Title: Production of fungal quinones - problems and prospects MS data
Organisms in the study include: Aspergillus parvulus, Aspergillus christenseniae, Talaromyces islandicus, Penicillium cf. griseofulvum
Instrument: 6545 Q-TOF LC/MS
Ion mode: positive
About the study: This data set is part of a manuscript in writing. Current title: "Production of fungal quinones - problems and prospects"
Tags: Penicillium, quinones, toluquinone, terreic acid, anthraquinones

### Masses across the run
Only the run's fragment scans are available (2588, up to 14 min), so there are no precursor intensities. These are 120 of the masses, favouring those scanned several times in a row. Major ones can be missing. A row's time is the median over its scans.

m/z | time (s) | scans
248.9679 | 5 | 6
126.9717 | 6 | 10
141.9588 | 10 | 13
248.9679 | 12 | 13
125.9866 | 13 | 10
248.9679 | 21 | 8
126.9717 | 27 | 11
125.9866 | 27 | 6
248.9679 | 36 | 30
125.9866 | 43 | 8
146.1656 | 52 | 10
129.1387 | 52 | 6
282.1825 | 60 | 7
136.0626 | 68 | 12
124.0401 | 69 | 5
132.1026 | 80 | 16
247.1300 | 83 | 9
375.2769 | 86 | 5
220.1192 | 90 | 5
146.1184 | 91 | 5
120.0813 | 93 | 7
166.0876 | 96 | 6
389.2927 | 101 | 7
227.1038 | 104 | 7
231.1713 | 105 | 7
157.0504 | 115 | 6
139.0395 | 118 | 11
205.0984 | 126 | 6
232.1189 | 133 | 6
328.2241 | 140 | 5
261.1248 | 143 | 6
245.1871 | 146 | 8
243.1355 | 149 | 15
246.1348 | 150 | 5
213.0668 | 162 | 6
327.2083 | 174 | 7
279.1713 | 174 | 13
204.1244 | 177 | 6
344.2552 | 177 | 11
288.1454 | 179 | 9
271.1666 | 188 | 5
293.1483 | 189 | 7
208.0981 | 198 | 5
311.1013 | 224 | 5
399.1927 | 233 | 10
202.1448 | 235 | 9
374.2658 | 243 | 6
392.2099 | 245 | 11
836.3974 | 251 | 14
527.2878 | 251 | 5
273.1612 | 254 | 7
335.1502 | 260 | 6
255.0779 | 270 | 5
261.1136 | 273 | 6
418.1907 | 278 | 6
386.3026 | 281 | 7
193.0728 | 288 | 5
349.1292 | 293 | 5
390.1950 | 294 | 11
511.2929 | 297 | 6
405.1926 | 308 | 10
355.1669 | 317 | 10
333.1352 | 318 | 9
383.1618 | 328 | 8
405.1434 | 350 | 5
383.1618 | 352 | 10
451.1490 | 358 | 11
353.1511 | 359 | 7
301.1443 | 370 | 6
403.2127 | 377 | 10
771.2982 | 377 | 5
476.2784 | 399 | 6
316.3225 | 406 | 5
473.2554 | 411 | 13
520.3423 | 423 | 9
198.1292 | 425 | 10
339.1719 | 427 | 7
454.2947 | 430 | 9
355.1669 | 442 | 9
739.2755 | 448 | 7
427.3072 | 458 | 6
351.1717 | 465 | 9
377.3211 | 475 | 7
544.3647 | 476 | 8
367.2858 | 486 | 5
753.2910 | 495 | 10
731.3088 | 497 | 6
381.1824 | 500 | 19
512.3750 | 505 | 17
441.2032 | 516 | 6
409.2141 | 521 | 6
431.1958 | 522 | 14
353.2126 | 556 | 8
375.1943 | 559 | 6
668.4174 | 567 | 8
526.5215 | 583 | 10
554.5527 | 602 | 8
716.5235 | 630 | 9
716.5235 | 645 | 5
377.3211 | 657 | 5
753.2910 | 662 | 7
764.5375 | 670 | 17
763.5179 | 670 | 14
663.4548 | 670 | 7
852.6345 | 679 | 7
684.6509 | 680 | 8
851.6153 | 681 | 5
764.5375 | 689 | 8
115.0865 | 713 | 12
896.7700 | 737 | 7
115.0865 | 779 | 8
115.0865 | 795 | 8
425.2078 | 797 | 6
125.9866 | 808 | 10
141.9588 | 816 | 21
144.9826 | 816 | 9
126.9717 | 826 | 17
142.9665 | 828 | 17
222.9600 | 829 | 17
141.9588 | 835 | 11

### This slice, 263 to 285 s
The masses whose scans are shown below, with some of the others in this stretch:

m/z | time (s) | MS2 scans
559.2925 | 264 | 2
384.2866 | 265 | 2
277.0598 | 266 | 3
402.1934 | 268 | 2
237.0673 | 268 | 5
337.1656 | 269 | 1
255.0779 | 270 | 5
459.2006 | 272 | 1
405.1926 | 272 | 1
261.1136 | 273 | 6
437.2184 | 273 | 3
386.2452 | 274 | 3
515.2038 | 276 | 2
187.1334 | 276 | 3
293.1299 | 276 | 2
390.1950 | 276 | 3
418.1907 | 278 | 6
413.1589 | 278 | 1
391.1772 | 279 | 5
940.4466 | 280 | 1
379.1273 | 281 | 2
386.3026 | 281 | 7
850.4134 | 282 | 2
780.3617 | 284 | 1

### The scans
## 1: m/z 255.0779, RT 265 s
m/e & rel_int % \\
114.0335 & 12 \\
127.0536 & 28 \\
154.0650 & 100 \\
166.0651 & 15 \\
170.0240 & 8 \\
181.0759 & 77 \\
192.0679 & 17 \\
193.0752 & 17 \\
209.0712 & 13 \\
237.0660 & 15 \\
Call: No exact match. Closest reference: methyl 1-oxo-4-(1H-pyrrol-2-yl)-2H-isoquinoline-3-carboxylate, COC(=O)c1[nH]c(=O)c2ccccc2c1-c1ccc[nH]1 ([M+H]+ 269.0921), shifted by -14.0157 (-CH2). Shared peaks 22, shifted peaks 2. Formula C14H10N2O3, [M+H]+. Most simply one CH2 fewer (demethylated form or lower homolog), position undetermined.
Peak assignments: 127.0536 = C10H7+ | 154.0650 = C11H8N+ | 166.0651 = C12H8N+ loss of C2H3NO3 | 181.0759 = C12H9N2+ loss of C2H2O3 | 192.0679 = C13H8N2+• | 193.0752 = C13H9N2+ loss of CH2O3 | 209.0712 = C13H9N2O+ loss of CH2O2 | 237.0660 = C14H9N2O2+ loss of H2O

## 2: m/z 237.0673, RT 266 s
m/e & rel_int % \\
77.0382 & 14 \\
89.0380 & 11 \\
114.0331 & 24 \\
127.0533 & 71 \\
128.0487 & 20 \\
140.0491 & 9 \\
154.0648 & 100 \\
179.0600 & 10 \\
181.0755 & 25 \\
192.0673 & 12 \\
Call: Elutes with scan 1, and together they fit one molecule, C14H10N2O3, as [M+H]+ there and [M+H-H2O]+ here. So this ion is probably C14H9N2O2+.
Peak assignments: 77.0382 = C6H5+ | 89.0380 = C7H5+ | 127.0533 = C10H7+ | 128.0487 = C9H6N+ | 140.0491 = C10H6N+ loss of C4H3NO2 | 154.0648 = C11H8N+ loss of C3HNO2 | 179.0600 = C12H7N2+ loss of C2H2O2 | 181.0755 = C12H9N2+ loss of C2O2 | 192.0673 = C13H8N2+•

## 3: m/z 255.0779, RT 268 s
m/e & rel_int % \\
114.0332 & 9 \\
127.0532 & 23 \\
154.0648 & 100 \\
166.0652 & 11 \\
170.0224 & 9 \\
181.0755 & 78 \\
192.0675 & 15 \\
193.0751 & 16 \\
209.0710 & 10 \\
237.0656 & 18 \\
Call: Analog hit: methyl 1-oxo-4-(1H-pyrrol-2-yl)-2H-isoquinoline-3-carboxylate | COC(=O)c1[nH]c(=O)c2ccccc2c1-c1ccc[nH]1 | [M+H]+ | delta -14.0157 | -CH2. (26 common, 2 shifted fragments) So [M+H]+ of C14H10N2O3. Probably one CH2 fewer (demethylated form or lower homolog); the site is not known.
Peak assignments: 127.0532 = C10H7+ | 154.0648 = C11H8N+ | 166.0652 = C12H8N+ loss of C2H3NO3 | 181.0755 = C12H9N2+ loss of C2H2O3 | 192.0675 = C13H8N2+• | 193.0751 = C13H9N2+ loss of CH2O3 | 209.0710 = C13H9N2O+ loss of CH2O2 | 237.0656 = C14H9N2O2+ loss of H2O

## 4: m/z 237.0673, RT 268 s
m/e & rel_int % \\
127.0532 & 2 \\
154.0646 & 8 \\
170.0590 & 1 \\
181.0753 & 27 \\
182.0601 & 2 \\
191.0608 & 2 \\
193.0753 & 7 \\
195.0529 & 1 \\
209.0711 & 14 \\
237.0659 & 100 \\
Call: Appears at about the same time as scan 1, and the two masses fit one molecule, C14H10N2O3, as [M+H]+ there and [M+H-H2O]+ here. So this ion is probably C14H9N2O2+.
Peak assignments: 127.0532 = C10H7+ | 154.0646 = C11H8N+ loss of C3HNO2 | 170.0590 = C11H8NO+ loss of C3HNO | 181.0753 = C12H9N2+ loss of C2O2 | 182.0601 = C12H8NO+ loss of C2HNO | 191.0608 = C13H7N2+ loss of CH2O2 | 193.0753 = C13H9N2+ loss of CO2 | 209.0711 = C13H9N2O+ loss of CO | 237.0659 = C14H9N2O2+ precursor

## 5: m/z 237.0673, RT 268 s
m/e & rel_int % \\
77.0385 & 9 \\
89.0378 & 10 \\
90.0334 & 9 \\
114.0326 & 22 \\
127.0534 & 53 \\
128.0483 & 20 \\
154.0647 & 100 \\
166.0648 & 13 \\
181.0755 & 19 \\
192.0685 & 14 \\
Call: Comes out with scan 1, and together they fit one molecule, C14H10N2O3, as [M+H]+ there and [M+H-H2O]+ here. So this ion is probably C14H9N2O2+.
Peak assignments: 77.0385 = C6H5+ | 89.0378 = C7H5+ | 90.0334 = C6H4N+ | 127.0534 = C10H7+ | 128.0483 = C9H6N+ | 154.0647 = C11H8N+ loss of C3HNO2 | 166.0648 = C12H8N+ loss of C2HNO2 | 181.0755 = C12H9N2+ loss of C2O2 | 192.0685 = C13H8N2+•

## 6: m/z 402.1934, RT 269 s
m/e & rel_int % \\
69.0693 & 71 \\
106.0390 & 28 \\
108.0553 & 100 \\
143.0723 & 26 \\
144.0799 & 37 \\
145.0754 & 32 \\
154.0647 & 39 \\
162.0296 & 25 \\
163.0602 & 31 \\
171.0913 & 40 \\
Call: Best ion formula, uncertain: C23H24N5O2+. (p = 0.70).
Peak assignments: 69.0693 = C5H9+ | 106.0390 = C5H4N3+ | 108.0553 = C5H6N3+ | 143.0723 = C10H9N+• | 144.0799 = C10H10N+ | 145.0754 = C9H9N2+ | 154.0647 = C11H8N+ | 162.0296 = C7H4N3O2+ | 163.0602 = C7H7N4O+ | 171.0913 = C11H11N2+

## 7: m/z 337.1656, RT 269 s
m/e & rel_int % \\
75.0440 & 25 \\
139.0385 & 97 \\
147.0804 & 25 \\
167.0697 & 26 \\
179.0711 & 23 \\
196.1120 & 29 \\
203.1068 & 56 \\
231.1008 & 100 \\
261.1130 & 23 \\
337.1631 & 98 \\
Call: Best ion formula, uncertain: C18H25O6+. (p = 0.76).
Ranked candidates for C18H24O6 [M+H]+: COc1cc(=O)oc(C=CC=CCCC2OCC(C)(O)C2O)c1C (in silico): 6% | COC(OC)C1(C)CC(=O)c2c(C)c(OC(C)=O)c(C)c(C)c2O1: 4% | not listed: 90%
Peak assignments: 75.0440 = C3H7O2+ | 139.0385 = C7H7O3+ | 147.0804 = C10H11O+ | 167.0697 = C9H11O3+ | 203.1068 = C13H15O2+ | 231.1008 = C14H15O3+ | 337.1631 = C18H25O6+ precursor

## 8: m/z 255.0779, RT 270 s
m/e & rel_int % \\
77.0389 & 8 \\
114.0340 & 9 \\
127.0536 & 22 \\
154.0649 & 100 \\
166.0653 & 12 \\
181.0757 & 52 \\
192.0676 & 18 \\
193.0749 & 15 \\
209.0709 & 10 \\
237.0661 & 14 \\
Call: Ion formula C14H11N2O3+; adduct and structure open. (p = 1.00).
Peak assignments: 77.0389 = C6H5+ | 127.0536 = C10H7+ | 154.0649 = C11H8N+ | 166.0653 = C12H8N+ loss of C2H3NO3 | 181.0757 = C12H9N2+ loss of C2H2O3 | 192.0676 = C13H8N2+• | 193.0749 = C13H9N2+ loss of CH2O3 | 209.0709 = C13H9N2O+ loss of CH2O2 | 237.0661 = C14H9N2O2+ loss of H2O

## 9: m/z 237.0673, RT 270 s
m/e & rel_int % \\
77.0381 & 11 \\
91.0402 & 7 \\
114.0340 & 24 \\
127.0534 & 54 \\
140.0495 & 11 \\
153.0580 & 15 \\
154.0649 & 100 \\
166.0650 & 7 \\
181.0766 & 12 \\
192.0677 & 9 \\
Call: Appears at about the same time as scan 1, and together they fit one molecule, C14H10N2O3, as [M+H]+ there and [M+H-H2O]+ here. So this ion is probably C14H9N2O2+.
Peak assignments: 77.0381 = C6H5+ | 127.0534 = C10H7+ | 140.0495 = C10H6N+ loss of C4H3NO2 | 154.0649 = C11H8N+ loss of C3HNO2 | 166.0650 = C12H8N+ loss of C2HNO2

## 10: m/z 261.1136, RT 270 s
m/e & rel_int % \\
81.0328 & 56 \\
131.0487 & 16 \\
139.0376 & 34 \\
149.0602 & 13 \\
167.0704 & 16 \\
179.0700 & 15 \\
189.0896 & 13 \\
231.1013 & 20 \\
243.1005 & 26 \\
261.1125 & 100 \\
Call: Ion formula C15H17O4+; adduct and structure open. (p = 0.99).
Ranked candidates for C15H16O4 [M+H]+: Pseudoneolinderane, Cc1coc2c1C1C=C(CCC3OC3(C)C2)C(=O)O1: 8% | O=C(C=CCC1CC=CC(=O)O1)CCc1ccco1: 4% | not listed: 88%
Peak assignments: 81.0328 = C5H5O+ | 131.0487 = C9H7O+ | 139.0376 = C7H7O3+ | 149.0602 = C9H9O2+ | 167.0704 = C9H11O3+ loss of C6H6O | 179.0700 = C10H11O3+ loss of C5H6O | 189.0896 = C12H13O2+ loss of C3H4O2 | 231.1013 = C14H15O3+ loss of CH2O | 243.1005 = C15H15O3+ loss of H2O | 261.1125 = C15H17O4+ precursor

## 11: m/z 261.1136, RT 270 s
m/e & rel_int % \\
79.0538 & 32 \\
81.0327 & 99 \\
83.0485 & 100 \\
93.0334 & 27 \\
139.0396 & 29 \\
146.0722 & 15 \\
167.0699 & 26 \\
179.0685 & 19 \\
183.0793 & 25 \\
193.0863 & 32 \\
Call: Ion formula C15H17O4+; adduct and structure open. (p = 0.98).
Peak assignments: 79.0538 = C6H7+ | 81.0327 = C5H5O+ | 83.0485 = C5H7O+ | 93.0334 = C6H5O+ | 146.0722 = C10H10O+• | 167.0699 = C9H11O3+ loss of C6H6O | 183.0793 = C13H11O+ loss of C2H6O3 | 193.0863 = C11H13O3+ loss of C4H4O

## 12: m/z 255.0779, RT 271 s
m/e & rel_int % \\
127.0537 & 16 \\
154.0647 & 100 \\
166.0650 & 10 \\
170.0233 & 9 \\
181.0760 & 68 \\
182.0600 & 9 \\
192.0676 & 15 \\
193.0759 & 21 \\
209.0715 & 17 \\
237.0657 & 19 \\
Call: Ion formula C14H11N2O3+; adduct and structure open. (p = 1.00).
Peak assignments: 127.0537 = C10H7+ | 154.0647 = C11H8N+ | 166.0650 = C12H8N+ loss of C2H3NO3 | 181.0760 = C12H9N2+ loss of C2H2O3 | 182.0600 = C12H8NO+ loss of C2H3NO2 | 192.0676 = C13H8N2+• | 193.0759 = C13H9N2+ loss of CH2O3 | 209.0715 = C13H9N2O+ loss of CH2O2 | 237.0657 = C14H9N2O2+ loss of H2O

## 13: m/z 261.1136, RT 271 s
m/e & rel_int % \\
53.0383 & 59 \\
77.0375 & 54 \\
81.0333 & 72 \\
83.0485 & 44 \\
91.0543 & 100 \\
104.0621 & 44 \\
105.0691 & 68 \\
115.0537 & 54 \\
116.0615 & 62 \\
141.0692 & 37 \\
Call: Ion formula C15H17O4+; adduct and structure open. (p = 0.99).
Peak assignments: 53.0383 = C4H5+ | 77.0375 = C6H5+ | 81.0333 = C5H5O+ | 83.0485 = C5H7O+ | 91.0543 = C7H7+ | 104.0621 = C8H8+• | 105.0691 = C8H9+ | 115.0537 = C9H7+ | 116.0615 = C9H8+• | 141.0692 = C11H9+

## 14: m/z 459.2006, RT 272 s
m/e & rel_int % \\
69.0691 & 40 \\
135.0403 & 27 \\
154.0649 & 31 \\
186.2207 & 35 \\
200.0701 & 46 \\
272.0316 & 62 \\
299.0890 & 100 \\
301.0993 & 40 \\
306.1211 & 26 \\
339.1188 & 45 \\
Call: Ion formula C23H32NaO8+; adduct and structure open. This ion alone may not settle the call.

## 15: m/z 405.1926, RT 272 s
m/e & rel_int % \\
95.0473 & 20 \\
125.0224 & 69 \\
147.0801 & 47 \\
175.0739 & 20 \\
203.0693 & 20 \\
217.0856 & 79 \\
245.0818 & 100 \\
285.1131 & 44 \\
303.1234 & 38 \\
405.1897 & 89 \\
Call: Likely formula C22H28O7 ([M+H]+, ion C22H29O7+). (p = 0.95).
Ranked candidates for C22H28O7 [M+H]+: Varioxiranol L, CCC1OC2OC(C=CC=CC=Cc3cc(OC)cc(=O)o3)C(O)C2(C)C1(C)O: 19% | CCC1OC2OC(C=CC=CC=Cc3oc(=O)cc(O)c3C)C(O)C2(C)C1(C)O (in silico): 6% | not listed: 75%
Peak assignments: 125.0224 = C6H5O3+ | 147.0801 = C10H11O+ | 175.0739 = C11H11O2+ | 203.0693 = C12H11O3+ | 217.0856 = C13H13O3+ | 303.1234 = C17H19O5+ | 405.1897 = C22H29O7+ precursor

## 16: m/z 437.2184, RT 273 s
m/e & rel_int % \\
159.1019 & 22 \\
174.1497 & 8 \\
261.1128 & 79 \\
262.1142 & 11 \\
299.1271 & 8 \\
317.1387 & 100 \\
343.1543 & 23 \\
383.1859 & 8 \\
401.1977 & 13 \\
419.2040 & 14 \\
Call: Likely formula C23H32O8 ([M+H]+, ion C23H33O8+). (p = 0.76).
Peak assignments: 159.1019 = C8H15O3+ | 261.1128 = C15H17O4+ | 317.1387 = C18H21O5+ | 343.1543 = C20H23O5+ | 383.1859 = C23H27O5+ loss of 3 H2O | 419.2040 = C23H31O7+ loss of H2O

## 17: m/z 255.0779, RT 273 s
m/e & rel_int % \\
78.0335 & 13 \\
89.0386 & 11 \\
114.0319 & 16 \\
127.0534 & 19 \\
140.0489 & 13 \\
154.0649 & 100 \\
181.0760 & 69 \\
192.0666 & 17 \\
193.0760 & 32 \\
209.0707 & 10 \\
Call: Ion formula C14H11N2O3+; adduct and structure open. (p = 1.00).
Peak assignments: 78.0335 = C5H4N+ | 89.0386 = C7H5+ | 127.0534 = C10H7+ | 140.0489 = C10H6N+ | 154.0649 = C11H8N+ | 181.0760 = C12H9N2+ loss of C2H2O3 | 192.0666 = C13H8N2+• | 193.0760 = C13H9N2+ loss of CH2O3 | 209.0707 = C13H9N2O+ loss of CH2O2

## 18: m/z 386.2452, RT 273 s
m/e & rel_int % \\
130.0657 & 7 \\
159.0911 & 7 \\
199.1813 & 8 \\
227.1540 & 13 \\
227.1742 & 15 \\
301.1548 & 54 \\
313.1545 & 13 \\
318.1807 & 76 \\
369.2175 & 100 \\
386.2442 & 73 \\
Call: Likely formula C22H31N3O3 ([M+H]+, ion C22H32N3O3+). (p = 0.93).
Peak assignments: 130.0657 = C9H8N+ | 159.0911 = C10H11N2+ | 227.1540 = C15H19N2+ | 227.1742 = C12H23N2O2+ | 301.1548 = C17H21N2O3+ loss of C5H11N | 313.1545 = C18H21N2O3+ loss of C4H11N | 318.1807 = C17H24N3O3+ loss of C5H8 | 369.2175 = C22H29N2O3+ loss of NH3 | 386.2442 = C22H32N3O3+ precursor

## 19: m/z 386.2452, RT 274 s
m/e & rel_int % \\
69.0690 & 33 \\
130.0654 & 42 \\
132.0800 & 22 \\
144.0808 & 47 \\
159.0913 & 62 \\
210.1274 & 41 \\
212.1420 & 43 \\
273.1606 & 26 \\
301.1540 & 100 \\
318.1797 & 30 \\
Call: Likely formula C22H31N3O3 ([M+H]+, ion C22H32N3O3+). (p = 0.97).
Peak assignments: 69.0690 = C5H9+ | 130.0654 = C9H8N+ | 132.0800 = C9H10N+ | 144.0808 = C10H10N+ | 159.0913 = C10H11N2+ | 210.1274 = C15H16N+ | 212.1420 = C15H18N+ | 301.1540 = C17H21N2O3+ loss of C5H11N | 318.1797 = C17H24N3O3+ loss of C5H8

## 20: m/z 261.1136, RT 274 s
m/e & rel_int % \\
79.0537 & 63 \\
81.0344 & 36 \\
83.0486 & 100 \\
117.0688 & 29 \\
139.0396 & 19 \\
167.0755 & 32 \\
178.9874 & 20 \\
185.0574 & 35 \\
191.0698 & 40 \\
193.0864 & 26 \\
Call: Ion formula C15H17O4+; adduct and structure open. (p = 0.92).
Peak assignments: 79.0537 = C6H7+ | 83.0486 = C5H7O+ | 117.0688 = C9H9+ | 191.0698 = C11H11O3+ loss of C4H6O | 193.0864 = C11H13O3+ loss of C4H4O

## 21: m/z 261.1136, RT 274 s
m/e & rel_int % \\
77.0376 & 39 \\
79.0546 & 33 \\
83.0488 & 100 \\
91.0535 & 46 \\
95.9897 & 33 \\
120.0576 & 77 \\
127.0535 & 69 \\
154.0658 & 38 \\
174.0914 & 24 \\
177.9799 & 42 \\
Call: Ion formula C15H17O4+; adduct and structure open. (p = 0.93).
Peak assignments: 77.0376 = C6H5+ | 79.0546 = C6H7+ | 83.0488 = C5H7O+ | 91.0535 = C7H7+ | 120.0576 = C8H8O+• | 127.0535 = C10H7+

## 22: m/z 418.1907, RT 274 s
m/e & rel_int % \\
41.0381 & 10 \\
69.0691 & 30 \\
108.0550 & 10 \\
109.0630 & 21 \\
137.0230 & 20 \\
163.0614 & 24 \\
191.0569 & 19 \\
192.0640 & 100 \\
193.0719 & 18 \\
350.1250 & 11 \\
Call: [M+H]+ of C23H23N5O3, probably C=CC(C)(C)C12CC3C(=O)NC(=Cc4c[nH]cn4)C(=O)N3C1N(C=O)c1ccccc12. (p = 0.75).
Ranked candidates for C23H23N5O3 [M+H]+: C=CC(C)(C)C12CC3C(=O)NC(=Cc4c[nH]cn4)C(=O)N3C1N(C=O)c1ccccc12: 75% | not listed: 25%
Peak assignments: 41.0381 = C3H5+ | 69.0691 = C5H9+ (*C(C)(C)C=C) | 108.0550 = C5H6N3+ | 109.0630 = C5H7N3+• | 137.0230 = C7H5O3+ | 163.0614 = C7H7N4O+ | 191.0569 = C10H9NO3+• | 193.0719 = C8H9N4O2+ | 350.1250 = C18H16N5O3+ loss of C5H8

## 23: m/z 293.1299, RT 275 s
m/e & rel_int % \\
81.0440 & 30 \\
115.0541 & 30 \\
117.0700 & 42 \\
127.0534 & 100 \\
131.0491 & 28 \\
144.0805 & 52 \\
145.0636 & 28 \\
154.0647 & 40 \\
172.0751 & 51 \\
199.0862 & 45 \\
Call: Likely formula C18H16N2O2 ([M+H]+, ion C18H17N2O2+). (p = 0.97).
Ranked candidates for C18H16N2O2 [M+H]+: 4-({5-[(4-hydroxyphenyl)methyl]pyrazin-2-yl}methyl)phenol, Oc1ccc(Cc2cnc(Cc3ccc(O)cc3)cn2)cc1: 44% | not listed: 56%
Peak assignments: 81.0440 = C4H5N2+ | 115.0541 = C9H7+ | 117.0700 = C9H9+ | 127.0534 = C10H7+ | 131.0491 = C9H7O+ | 144.0805 = C10H10N+ | 145.0636 = C10H9O+ | 154.0647 = C11H8N+ | 172.0751 = C11H10NO+ | 199.0862 = C12H11N2O+ loss of C6H6O

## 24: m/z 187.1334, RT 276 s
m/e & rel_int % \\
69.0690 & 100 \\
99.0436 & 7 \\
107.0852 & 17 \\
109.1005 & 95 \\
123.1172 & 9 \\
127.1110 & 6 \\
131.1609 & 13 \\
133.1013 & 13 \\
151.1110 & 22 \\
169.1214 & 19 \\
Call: Ion formula C10H19O3+; adduct and structure open. (p = 1.00).
Peak assignments: 69.0690 = C5H9+ | 99.0436 = C5H7O2+ loss of C5H12O | 107.0852 = C8H11+ | 109.1005 = C8H13+ loss of C2H6O3 | 123.1172 = C9H15+ loss of CH2O2 + H2O | 127.1110 = C8H15O+ loss of C2H4O2 | 133.1013 = C10H13+ loss of 3 H2O | 151.1110 = C10H15O+ loss of 2 H2O | 169.1214 = C10H17O2+ loss of H2O

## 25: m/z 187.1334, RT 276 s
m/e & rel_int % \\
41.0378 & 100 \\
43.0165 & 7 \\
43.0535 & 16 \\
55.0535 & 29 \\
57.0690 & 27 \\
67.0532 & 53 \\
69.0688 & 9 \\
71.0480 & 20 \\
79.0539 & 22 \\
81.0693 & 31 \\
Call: Likely formula C10H18O3 ([M+H]+, ion C10H19O3+). (p = 0.93).
Peak assignments: 41.0378 = C3H5+ | 43.0535 = C3H7+ | 55.0535 = C4H7+ | 57.0690 = C4H9+ | 67.0532 = C5H7+ | 69.0688 = C5H9+ | 71.0480 = C4H7O+ | 79.0539 = C6H7+ | 81.0693 = C6H9+

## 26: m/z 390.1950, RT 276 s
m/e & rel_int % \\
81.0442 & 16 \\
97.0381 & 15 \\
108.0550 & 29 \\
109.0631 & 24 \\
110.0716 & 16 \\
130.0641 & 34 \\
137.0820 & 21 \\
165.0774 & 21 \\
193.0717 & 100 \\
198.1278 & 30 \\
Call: Formula C22H23N5O2, ion [M+H]+. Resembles Roquefortine C (C=CC(C)(C)C12CC3C(=O)NC(=Cc4cnc[nH]4)C(=O)N3C1Nc1ccccc12) but not peak for peak; possibly an isomer. The isomer C=CC(C)(C)C12Cc3c(O)nc(Cc4c[nH]cn4)c(=O)n3C1Nc1ccccc12 fits about as well.
Peak assignments: 81.0442 = C4H5N2+ | 108.0550 = C5H6N3+ | 109.0631 = C5H7N3+• | 110.0716 = C5H8N3+ | 130.0641 = C9H8N+ | 137.0820 = C6H9N4+ | 165.0774 = C7H9N4O+ | 193.0717 = C8H9N4O2+ | 198.1278 = C14H16N+

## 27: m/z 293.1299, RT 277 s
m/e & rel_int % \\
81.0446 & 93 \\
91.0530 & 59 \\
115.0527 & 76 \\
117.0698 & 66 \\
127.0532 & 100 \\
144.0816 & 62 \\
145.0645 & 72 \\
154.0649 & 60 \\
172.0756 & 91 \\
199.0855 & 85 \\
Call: Likely formula C18H16N2O2 ([M+H]+, ion C18H17N2O2+). (p = 0.94).
Ranked candidates for C18H16N2O2 [M+H]+: 4-({5-[(4-hydroxyphenyl)methyl]pyrazin-2-yl}methyl)phenol, Oc1ccc(Cc2cnc(Cc3ccc(O)cc3)cn2)cc1: 44% | not listed: 56%
Peak assignments: 81.0446 = C4H5N2+ | 91.0530 = C7H7+ | 117.0698 = C9H9+ | 127.0532 = C10H7+ | 145.0645 = C10H9O+ | 154.0649 = C11H8N+ | 172.0756 = C11H10NO+ | 199.0855 = C12H11N2O+ loss of C6H6O

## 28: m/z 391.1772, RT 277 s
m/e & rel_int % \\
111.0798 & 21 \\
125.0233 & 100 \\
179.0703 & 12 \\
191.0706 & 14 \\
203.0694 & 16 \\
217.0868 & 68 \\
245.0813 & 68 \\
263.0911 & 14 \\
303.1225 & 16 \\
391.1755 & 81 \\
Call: Likely formula C21H26O7 ([M+H]+, ion C21H27O7+). (p = 0.92).
Ranked candidates for C21H26O7 [M+H]+: COc1cc(C=CC=CC=CC2OC3OC(C)C(C)(O)C3(C)C2O)oc(=O)c1 (in silico): 11% | Cc1c(O)cc(=O)oc1C=CC=CC=CC1OC2OC(C)C(C)(O)C2(C)C1O (in silico): 4% | not listed: 85%
Peak assignments: 111.0798 = C7H11O+ | 125.0233 = C6H5O3+ | 179.0703 = C10H11O3+ | 191.0706 = C11H11O3+ | 203.0694 = C12H11O3+ | 245.0813 = C14H13O4+ | 263.0911 = C14H15O5+ | 303.1225 = C17H19O5+ loss of C4H8O2 | 391.1755 = C21H27O7+ precursor

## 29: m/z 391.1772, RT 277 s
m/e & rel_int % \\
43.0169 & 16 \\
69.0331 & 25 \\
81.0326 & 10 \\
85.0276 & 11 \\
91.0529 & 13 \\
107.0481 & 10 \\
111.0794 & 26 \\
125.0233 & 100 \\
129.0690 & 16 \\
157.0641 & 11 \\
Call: Likely formula C21H26O7 ([M+H]+, ion C21H27O7+). (p = 0.97).
Ranked candidates for C21H26O7 [M+H]+: COc1cc(C=CC=CC=CC2OC3OC(C)C(C)(O)C3(C)C2O)oc(=O)c1 (in silico): 9% | Cc1c(O)cc(=O)oc1C=CC=CC=CC1OC2OC(C)C(C)(O)C2(C)C1O (in silico): 4% | not listed: 87%
Peak assignments: 43.0169 = C2H3O+ | 69.0331 = C4H5O+ | 81.0326 = C5H5O+ | 85.0276 = C4H5O2+ | 107.0481 = C7H7O+ | 111.0794 = C7H11O+ | 125.0233 = C6H5O3+ | 129.0690 = C10H9+ | 157.0641 = C11H9O+

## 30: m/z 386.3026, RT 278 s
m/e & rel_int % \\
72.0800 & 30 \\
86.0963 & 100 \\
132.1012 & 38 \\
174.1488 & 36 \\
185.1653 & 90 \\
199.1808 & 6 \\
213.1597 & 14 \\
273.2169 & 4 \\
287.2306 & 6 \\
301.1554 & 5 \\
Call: Likely formula C20H39N3O4 ([M+H]+, ion C20H40N3O4+). (p = 0.98).
Peak assignments: 72.0800 = C4H10N+ | 86.0963 = C5H12N+ | 132.1012 = C6H14NO2+ | 174.1488 = C9H20NO2+ | 185.1653 = C10H21N2O+ | 199.1808 = C11H23N2O+ | 213.1597 = C11H21N2O2+ | 273.2169 = C14H29N2O3+ | 287.2306 = C15H31N2O3+ loss of C5H9NO

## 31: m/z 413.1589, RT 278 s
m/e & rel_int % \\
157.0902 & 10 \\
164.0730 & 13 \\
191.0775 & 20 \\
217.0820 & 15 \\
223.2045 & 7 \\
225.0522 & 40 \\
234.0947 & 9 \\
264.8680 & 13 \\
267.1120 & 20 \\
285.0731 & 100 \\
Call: Comes out with scan 28, and together they fit one molecule, C21H26O7, as [M+H]+ there and [M+Na]+ here. So this ion is probably C21H26NaO7+.
Peak assignments: 217.0820 = C11H14NaO3+ | 225.0522 = C12H10NaO3+ | 285.0731 = C14H14NaO5+

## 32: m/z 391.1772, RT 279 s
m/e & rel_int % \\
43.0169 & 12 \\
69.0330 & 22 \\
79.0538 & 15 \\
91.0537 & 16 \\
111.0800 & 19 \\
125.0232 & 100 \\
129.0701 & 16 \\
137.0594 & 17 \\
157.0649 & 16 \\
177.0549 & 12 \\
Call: Likely formula C21H26O7 ([M+H]+, ion C21H27O7+). (p = 0.96).
Ranked candidates for C21H26O7 [M+H]+: COc1cc(C=CC=CC=CC2OC3OC(C)C(C)(O)C3(C)C2O)oc(=O)c1 (in silico): 9% | Cc1c(O)cc(=O)oc1C=CC=CC=CC1OC2OC(C)C(C)(O)C2(C)C1O (in silico): 4% | not listed: 87%
Peak assignments: 43.0169 = C2H3O+ | 69.0330 = C4H5O+ | 79.0538 = C6H7+ | 91.0537 = C7H7+ | 111.0800 = C7H11O+ | 125.0232 = C6H5O3+ | 129.0701 = C10H9+ | 137.0594 = C8H9O2+ | 157.0649 = C11H9O+ | 177.0549 = C10H9O3+

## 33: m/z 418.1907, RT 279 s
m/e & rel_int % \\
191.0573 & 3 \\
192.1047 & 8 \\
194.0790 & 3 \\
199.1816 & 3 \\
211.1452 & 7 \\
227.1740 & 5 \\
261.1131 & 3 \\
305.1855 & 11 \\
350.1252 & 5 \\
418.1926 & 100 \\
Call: Neutral losses: C5H8 to 350.1252.

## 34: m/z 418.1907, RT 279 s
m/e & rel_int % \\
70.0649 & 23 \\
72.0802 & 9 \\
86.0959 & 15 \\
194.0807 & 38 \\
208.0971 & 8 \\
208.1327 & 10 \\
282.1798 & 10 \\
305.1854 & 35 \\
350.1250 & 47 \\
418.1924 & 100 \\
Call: Neutral losses: C5H8 to 350.1250. Low-mass fragments fit 86.0959 C5H12N+, 72.0802 C4H10N+, 70.0649 C4H8N+. Possible markers: 86.0959 (leucine or isoleucine immonium), 70.0649 (proline immonium).

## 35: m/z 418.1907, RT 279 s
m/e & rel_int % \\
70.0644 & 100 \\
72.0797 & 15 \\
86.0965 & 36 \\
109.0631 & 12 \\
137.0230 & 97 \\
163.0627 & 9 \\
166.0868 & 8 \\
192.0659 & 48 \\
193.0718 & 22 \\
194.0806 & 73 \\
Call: Tentatively C=CC(C)(C)C12CC3C(=O)NC(=Cc4c[nH]cn4)C(=O)N3C1N(C=O)c1ccccc12 (C23H23N5O3, [M+H]+). A better scan would help confirm this. (p = 0.64).
Ranked candidates for C23H23N5O3 [M+H]+: C=CC(C)(C)C12CC3C(=O)NC(=Cc4c[nH]cn4)C(=O)N3C1N(C=O)c1ccccc12: 64% | not listed: 36%
Peak assignments: 70.0644 = C4H8N+ | 72.0797 = C4H10N+ | 86.0965 = C5H12N+ | 109.0631 = C5H7N3+• | 137.0230 = C7H5O3+ | 192.0659 = C10H10NO3+ | 194.0806 = C10H12NO3+

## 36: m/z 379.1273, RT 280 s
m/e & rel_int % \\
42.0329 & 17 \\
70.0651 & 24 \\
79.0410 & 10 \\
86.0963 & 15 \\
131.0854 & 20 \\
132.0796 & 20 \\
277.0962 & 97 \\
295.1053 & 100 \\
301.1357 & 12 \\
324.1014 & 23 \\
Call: Low-mass fragments fit 132.0796 C9H10N+, 131.0854 C10H11+, 86.0963 C5H12N+, 70.0651 C4H8N+, 42.0329 C2H4N+. Possible markers: 70.0651 (proline immonium).

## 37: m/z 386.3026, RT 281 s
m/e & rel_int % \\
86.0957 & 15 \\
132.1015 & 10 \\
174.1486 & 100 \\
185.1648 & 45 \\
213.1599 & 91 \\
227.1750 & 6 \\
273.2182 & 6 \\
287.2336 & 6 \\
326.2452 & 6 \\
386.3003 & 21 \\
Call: Likely formula C20H39N3O4 ([M+H]+, ion C20H40N3O4+). (p = 0.85). Likely class: Polypeptides.
Peak assignments: 86.0957 = C5H12N+ | 132.1015 = C6H14NO2+ | 174.1486 = C9H20NO2+ | 185.1648 = C10H21N2O+ | 213.1599 = C11H21N2O2+ | 227.1750 = C12H23N2O2+ | 287.2336 = C15H31N2O3+ loss of C5H9NO | 386.3003 = C20H40N3O4+ precursor

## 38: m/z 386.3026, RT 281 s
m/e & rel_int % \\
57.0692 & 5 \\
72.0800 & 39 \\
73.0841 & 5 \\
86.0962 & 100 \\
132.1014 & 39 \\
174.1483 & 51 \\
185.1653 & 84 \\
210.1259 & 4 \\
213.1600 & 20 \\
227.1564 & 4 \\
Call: Likely formula C20H39N3O4 ([M+H]+, ion C20H40N3O4+). (p = 0.97).
Peak assignments: 57.0692 = C4H9+ | 72.0800 = C4H10N+ | 86.0962 = C5H12N+ | 132.1014 = C6H14NO2+ | 174.1483 = C9H20NO2+ | 185.1653 = C10H21N2O+ | 213.1600 = C11H21N2O2+

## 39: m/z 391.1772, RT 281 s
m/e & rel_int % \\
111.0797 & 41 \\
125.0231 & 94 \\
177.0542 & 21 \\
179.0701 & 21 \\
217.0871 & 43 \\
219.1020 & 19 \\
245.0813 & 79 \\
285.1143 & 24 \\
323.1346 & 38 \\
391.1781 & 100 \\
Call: Low-mass fragments fit 125.0231 C6H5O3+.

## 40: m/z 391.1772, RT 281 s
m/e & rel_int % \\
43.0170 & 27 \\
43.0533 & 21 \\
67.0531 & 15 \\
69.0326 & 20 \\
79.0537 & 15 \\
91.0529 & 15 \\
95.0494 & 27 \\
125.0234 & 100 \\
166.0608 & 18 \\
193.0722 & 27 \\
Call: Likely formula C21H26O7 ([M+H]+, ion C21H27O7+). (p = 0.78).
Peak assignments: 43.0170 = C2H3O+ | 43.0533 = C3H7+ | 67.0531 = C5H7+ | 69.0326 = C4H5O+ | 79.0537 = C6H7+ | 95.0494 = C6H7O+ | 125.0234 = C6H5O3+

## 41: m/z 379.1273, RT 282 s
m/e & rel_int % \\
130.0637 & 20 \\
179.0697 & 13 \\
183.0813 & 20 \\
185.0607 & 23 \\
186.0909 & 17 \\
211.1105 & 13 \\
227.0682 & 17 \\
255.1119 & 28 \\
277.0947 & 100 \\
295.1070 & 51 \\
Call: Best ion formula, uncertain: C19H20N2NaO5+. This ion alone may not settle the call. (p = 0.56).
Peak assignments: 179.0697 = C10H11O3+ | 186.0909 = C12H12NO+ | 211.1105 = C15H15O+ | 227.0682 = C12H12NaO3+ | 255.1119 = C15H15N2O2+ | 277.0947 = C15H14N2NaO2+ | 295.1070 = C17H15N2O3+ loss of C2H5NaO2

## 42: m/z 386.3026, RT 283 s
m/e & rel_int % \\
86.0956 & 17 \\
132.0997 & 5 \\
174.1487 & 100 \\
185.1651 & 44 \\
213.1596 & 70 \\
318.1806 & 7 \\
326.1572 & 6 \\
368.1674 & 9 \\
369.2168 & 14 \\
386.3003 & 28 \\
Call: Likely formula C20H39N3O4 ([M+H]+, ion C20H40N3O4+). (p = 0.83).
Peak assignments: 86.0956 = C5H12N+ | 174.1487 = C9H20NO2+ | 185.1651 = C10H21N2O+ | 213.1596 = C11H21N2O2+ | 386.3003 = C20H40N3O4+ precursor

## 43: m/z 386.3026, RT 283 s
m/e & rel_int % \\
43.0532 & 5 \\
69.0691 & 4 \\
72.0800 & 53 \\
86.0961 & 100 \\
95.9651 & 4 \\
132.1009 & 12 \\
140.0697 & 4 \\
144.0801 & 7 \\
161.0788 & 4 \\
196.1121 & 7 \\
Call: Likely formula C20H39N3O4 ([M+H]+, ion C20H40N3O4+). A better scan would help confirm this. (p = 0.91).
Peak assignments: 43.0532 = C3H7+ | 69.0691 = C5H9+ | 72.0800 = C4H10N+ | 86.0961 = C5H12N+ | 132.1009 = C6H14NO2+ | 144.0801 = C10H10N+ | 196.1121 = C14H14N+

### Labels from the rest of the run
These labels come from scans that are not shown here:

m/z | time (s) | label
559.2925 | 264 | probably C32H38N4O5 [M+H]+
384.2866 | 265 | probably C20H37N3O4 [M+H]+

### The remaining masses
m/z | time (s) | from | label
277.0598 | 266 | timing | probably [M+Na]+ of the molecule that gives 255.0779 (C14H10N2O3)
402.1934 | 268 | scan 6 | tentatively C23H24N5O2+
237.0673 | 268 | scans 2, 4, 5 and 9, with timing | probably [M+H-H2O]+ of the molecule that gives 255.0779 (C14H10N2O3)
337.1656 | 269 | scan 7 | tentatively C18H25O6+
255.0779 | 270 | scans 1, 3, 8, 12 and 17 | probably C14H10N2O3 [M+H]+
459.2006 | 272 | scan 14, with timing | probably [M+Na]+ of the molecule that gives 437.2184 (C23H32O8)
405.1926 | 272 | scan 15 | probably C22H28O7 [M+H]+
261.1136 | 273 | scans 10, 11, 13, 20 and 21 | C15H17O4+
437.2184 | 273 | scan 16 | probably C23H32O8 [M+H]+
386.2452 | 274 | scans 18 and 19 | probably C22H31N3O3 [M+H]+
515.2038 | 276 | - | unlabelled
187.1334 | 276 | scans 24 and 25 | probably C10H18O3 [M+H]+
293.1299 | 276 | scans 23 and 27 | probably C18H16N2O2 [M+H]+
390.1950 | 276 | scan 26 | tentatively Roquefortine C or an isomer, C22H23N5O2 [M+H]+
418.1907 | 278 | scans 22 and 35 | likely C=CC(C)(C)C12CC3C(=O)NC(=Cc4c[nH]cn4)C(=O)N3C1N(C=O)c1ccccc12, C23H23N5O3 [M+H]+
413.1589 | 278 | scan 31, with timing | probably [M+Na]+ of the molecule that gives 391.1772 (C21H26O7)
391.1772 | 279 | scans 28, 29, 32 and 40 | probably C21H26O7 [M+H]+
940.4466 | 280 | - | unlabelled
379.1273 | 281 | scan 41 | tentatively C19H20N2NaO5+
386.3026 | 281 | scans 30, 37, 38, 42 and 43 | probably C20H39N3O4 [M+H]+
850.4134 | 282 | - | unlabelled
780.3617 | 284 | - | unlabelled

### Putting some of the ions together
- At 270 s, 3 masses probably come from one molecule, C14H10N2O3: 255.0779 [M+H]+, 277.0598 [M+Na]+ and 237.0673 [M+H-H2O]+.
- At 273 s, 2 masses probably come from one molecule, C23H32O8: 437.2184 [M+H]+ and 459.2006 [M+Na]+.
- At 279 s, 2 masses probably come from one molecule, C21H26O7: 391.1772 [M+H]+ and 413.1589 [M+Na]+.